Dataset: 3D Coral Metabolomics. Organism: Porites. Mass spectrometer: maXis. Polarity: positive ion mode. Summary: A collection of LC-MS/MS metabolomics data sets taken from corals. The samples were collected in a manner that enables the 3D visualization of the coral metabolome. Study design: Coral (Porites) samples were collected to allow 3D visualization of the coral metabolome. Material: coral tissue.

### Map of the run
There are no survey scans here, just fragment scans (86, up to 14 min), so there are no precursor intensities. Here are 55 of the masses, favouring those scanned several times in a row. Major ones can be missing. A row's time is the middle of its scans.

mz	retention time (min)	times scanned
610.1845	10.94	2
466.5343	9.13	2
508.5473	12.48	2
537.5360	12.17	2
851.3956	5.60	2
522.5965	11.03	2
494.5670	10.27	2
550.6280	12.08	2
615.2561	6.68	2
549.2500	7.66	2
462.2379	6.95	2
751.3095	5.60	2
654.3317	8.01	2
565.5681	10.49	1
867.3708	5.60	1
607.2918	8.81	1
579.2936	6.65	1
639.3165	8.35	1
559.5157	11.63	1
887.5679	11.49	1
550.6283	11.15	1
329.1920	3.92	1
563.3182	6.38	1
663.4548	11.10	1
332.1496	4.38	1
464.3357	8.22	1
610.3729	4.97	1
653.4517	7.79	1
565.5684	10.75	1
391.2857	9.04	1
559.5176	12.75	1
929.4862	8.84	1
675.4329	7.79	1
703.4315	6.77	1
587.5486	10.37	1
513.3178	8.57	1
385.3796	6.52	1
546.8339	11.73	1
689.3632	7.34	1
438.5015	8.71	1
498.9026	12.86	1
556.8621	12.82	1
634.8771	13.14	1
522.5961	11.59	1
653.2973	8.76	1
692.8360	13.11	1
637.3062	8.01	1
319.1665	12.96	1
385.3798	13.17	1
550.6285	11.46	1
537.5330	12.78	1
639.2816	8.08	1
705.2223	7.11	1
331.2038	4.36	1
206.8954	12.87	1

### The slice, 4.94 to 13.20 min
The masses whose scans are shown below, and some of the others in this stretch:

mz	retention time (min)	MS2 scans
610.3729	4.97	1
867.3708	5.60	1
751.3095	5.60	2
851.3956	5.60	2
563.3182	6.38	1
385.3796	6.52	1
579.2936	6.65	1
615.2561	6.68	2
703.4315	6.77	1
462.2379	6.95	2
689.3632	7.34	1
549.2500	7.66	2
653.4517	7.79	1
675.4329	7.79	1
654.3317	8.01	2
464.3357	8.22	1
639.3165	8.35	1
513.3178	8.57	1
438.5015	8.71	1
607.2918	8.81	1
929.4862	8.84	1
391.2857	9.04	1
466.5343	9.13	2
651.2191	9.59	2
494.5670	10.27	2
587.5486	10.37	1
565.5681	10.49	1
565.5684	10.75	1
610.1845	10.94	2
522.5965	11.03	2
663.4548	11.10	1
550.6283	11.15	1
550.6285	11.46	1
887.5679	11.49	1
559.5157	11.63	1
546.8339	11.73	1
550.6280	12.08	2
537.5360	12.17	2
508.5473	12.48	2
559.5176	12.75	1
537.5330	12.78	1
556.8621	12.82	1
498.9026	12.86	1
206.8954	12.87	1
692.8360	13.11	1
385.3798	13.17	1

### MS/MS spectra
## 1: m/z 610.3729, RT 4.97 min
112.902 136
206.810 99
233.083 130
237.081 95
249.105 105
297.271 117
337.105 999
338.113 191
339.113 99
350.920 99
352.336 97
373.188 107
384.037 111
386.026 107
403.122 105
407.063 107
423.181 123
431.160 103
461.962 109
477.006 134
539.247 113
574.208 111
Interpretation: Formula candidates: C29H57NO10P+, score 0.15.

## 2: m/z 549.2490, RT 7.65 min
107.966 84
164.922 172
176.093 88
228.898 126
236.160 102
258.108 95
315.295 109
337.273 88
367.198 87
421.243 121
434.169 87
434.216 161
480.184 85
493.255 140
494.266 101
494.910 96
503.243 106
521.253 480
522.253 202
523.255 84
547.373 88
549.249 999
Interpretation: Mass differences fit CO to 521.253, CH2O2 to 503.243.

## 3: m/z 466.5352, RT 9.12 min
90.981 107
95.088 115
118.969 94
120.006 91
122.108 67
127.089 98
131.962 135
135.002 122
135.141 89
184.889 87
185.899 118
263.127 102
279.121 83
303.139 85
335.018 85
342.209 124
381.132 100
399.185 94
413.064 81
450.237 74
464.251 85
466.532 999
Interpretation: Ion formula probably C32H68N+. This scan alone may not settle the call.

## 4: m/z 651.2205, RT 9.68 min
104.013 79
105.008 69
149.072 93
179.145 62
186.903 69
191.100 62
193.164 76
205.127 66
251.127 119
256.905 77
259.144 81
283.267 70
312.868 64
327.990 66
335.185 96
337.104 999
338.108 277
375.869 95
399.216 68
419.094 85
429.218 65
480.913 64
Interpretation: Ion formula probably C36H36NaO10+. Estimated probability 0.57.

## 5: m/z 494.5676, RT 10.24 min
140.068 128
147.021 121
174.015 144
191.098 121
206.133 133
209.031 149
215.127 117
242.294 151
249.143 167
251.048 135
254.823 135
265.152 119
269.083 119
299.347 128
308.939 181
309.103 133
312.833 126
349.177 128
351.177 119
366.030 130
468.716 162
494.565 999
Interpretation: Ion formula probably C34H72N+. This scan alone may not settle the call. Some main peaks are unassigned, so the spectrum may be mixed.

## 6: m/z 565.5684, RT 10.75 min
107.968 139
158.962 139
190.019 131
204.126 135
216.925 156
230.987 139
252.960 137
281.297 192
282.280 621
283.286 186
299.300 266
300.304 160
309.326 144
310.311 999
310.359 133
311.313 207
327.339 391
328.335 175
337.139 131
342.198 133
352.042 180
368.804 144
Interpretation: Ion formula C36H73N2O2+; adduct and structure open. This scan alone may not settle the call.

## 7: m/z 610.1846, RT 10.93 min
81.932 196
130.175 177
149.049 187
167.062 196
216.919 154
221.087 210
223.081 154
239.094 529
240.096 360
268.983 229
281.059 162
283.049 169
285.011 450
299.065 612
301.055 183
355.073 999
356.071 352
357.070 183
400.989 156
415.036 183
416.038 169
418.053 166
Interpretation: Likely siloxane background ion. This scan alone may not settle the call. Estimated probability 0.93.

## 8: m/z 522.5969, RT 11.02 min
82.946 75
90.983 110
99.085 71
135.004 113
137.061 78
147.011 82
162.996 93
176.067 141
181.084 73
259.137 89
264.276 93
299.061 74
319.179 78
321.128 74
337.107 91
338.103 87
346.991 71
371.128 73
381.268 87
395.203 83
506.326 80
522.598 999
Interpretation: Ion formula probably C36H76N+.

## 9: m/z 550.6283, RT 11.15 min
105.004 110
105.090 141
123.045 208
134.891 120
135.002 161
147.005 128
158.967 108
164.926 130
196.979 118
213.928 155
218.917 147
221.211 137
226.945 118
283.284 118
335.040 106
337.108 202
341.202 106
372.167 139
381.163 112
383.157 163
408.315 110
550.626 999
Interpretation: Ion formula probably C38H80N+. Some main peaks are unassigned, so the spectrum may be mixed.

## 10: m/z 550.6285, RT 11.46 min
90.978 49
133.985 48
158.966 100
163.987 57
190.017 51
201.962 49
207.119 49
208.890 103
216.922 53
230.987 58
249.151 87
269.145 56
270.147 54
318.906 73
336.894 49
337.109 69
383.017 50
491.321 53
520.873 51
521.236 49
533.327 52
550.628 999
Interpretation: Ion formula probably C38H80N+.

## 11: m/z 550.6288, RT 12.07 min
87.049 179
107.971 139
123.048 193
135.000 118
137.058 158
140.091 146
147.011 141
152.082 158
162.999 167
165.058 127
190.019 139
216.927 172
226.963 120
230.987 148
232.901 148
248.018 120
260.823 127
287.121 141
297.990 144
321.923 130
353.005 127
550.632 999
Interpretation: Ion formula probably C38H80N+. Some main peaks are unassigned, so the spectrum may be mixed.

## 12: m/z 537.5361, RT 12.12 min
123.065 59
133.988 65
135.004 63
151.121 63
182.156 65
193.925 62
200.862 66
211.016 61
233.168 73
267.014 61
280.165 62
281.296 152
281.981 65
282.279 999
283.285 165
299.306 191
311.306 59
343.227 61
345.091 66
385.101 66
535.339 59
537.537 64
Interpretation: Ion C34H69N2O2+, likely [M+H]+ of C34H68N2O2; structure open. Estimated probability 0.81.
Structure candidates for C34H68N2O2 [M+H]+, most likely first:
N-[2-(hexadecanoylamino)ethyl]hexadecanamide, CCCCCCCCCCCCCCCC(=O)NCCNC(=O)CCCCCCCCCCCCCCC: 38%
2-hexyl-N-[2-(2-hexyldecanoylamino)ethyl]decanamide, CCCCCCCCC(CCCCCC)C(=O)NCCNC(=O)C(CCCCCC)CCCCCCCC: 5%
something else: 57%
Assigned peaks:
537.537: C34H69N2O2+ (precursor)
311.306: C19H39N2O+
299.306: C18H39N2O+
282.279: C18H36NO+
281.296: C18H37N2+

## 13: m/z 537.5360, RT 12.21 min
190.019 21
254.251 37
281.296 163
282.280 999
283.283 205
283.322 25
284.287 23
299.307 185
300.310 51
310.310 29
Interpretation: Tentatively N-[2-(hexadecanoylamino)ethyl]hexadecanamide, CCCCCCCCCCCCCCCC(=O)NCCNC(=O)CCCCCCCCCCCCCCC or a related isomer (C34H68N2O2, [M+H]+). Estimated probability 0.66.
Assigned peaks:
299.307: C18H39N2O+
282.280: C18H36NO+
281.296: C18H37N2+

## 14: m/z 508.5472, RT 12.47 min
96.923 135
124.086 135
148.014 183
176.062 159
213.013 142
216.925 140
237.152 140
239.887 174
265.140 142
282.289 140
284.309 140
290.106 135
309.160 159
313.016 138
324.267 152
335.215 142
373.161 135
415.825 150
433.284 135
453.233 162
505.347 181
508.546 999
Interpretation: Ion formula probably C34H70NO+. This scan alone may not settle the call. Some main peaks are unassigned, so the spectrum may be mixed.

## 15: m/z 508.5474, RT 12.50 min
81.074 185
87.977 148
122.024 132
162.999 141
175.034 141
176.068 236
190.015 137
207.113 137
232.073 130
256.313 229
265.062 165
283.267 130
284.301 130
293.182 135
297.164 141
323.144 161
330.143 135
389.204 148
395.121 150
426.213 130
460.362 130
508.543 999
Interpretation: Ion formula probably C34H70NO+. This scan alone may not settle the call. Some main peaks are unassigned, so the spectrum may be mixed.

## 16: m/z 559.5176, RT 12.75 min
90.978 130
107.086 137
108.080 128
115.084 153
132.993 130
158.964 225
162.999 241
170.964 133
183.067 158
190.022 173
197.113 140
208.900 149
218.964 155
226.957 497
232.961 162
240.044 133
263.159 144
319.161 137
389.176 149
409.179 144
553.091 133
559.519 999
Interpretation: Ion formula probably C34H68N2NaO2+. Another ion of the same compound would help confirm this. Some main peaks are unassigned, so the spectrum may be mixed.

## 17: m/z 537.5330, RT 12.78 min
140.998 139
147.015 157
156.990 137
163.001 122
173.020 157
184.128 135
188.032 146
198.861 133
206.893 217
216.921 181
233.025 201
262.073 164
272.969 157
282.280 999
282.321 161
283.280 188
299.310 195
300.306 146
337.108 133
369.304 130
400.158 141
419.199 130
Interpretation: Ion formula probably C34H69N2O2+. This scan alone may not settle the call. Some main peaks are unassigned, so the spectrum may be mixed.

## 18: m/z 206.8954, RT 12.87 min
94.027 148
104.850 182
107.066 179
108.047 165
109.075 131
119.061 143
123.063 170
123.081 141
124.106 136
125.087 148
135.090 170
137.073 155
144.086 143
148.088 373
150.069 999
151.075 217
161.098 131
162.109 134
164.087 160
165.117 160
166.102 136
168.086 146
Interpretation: Ion formula probably C5HBrKN2+. Some main peaks are unassigned, so the spectrum may be mixed.

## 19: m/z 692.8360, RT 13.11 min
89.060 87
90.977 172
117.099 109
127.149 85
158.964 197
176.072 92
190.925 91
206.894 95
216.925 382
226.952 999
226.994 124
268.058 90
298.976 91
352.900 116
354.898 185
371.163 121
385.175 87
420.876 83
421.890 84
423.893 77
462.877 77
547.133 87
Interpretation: Low-mass fragments fit 127.149 C9H19+, 89.060 C4H9O2+.

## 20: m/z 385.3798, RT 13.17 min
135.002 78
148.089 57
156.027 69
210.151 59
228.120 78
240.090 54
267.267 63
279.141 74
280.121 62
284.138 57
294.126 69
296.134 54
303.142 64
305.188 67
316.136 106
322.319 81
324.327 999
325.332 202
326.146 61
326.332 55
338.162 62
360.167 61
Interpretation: Formula candidates: C23H49N2O2+, score 0.14.

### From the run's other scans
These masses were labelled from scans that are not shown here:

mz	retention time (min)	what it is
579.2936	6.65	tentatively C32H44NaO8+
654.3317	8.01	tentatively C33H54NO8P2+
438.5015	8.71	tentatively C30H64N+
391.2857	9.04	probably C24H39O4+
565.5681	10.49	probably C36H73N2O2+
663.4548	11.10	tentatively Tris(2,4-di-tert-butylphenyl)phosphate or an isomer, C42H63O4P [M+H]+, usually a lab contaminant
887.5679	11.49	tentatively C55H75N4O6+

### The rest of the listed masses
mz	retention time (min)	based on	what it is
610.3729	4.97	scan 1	unknown
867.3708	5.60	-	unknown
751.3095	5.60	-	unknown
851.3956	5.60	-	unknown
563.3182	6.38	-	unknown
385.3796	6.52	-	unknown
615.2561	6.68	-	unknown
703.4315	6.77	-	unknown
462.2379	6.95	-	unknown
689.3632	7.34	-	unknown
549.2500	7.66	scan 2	unknown
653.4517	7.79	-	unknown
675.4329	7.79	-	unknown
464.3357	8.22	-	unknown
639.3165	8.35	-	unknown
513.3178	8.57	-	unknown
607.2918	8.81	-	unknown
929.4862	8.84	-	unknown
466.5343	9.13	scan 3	tentatively C32H68N+
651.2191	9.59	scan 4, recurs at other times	tentatively C36H36NaO10+ (perhaps background, or a peak's tail)
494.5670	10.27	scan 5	tentatively C34H72N+ (the spectrum may be mixed)
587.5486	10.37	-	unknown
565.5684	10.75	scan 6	probably C36H73N2O2+
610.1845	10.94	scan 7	probably a siloxane background ion
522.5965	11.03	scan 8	tentatively C36H76N+
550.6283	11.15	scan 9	tentatively C38H80N+ (the spectrum may be mixed)
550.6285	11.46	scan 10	tentatively C38H80N+
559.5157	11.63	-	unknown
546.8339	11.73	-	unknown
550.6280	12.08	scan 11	tentatively C38H80N+ (the spectrum may be mixed)
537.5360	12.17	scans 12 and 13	tentatively N-[2-(hexadecanoylamino)ethyl]hexadecanamide or an isomer, C34H68N2O2 [M+H]+, usually a lab contaminant
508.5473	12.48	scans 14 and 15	tentatively C34H70NO+ (the spectrum may be mixed)
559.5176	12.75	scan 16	tentatively C34H68N2NaO2+ (the spectrum may be mixed)
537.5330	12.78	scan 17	tentatively C34H69N2O2+ (the spectrum may be mixed)
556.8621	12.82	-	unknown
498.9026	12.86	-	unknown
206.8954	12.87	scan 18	tentatively C5HBrKN2+ (the spectrum may be mixed)
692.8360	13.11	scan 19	unknown
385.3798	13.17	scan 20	unknown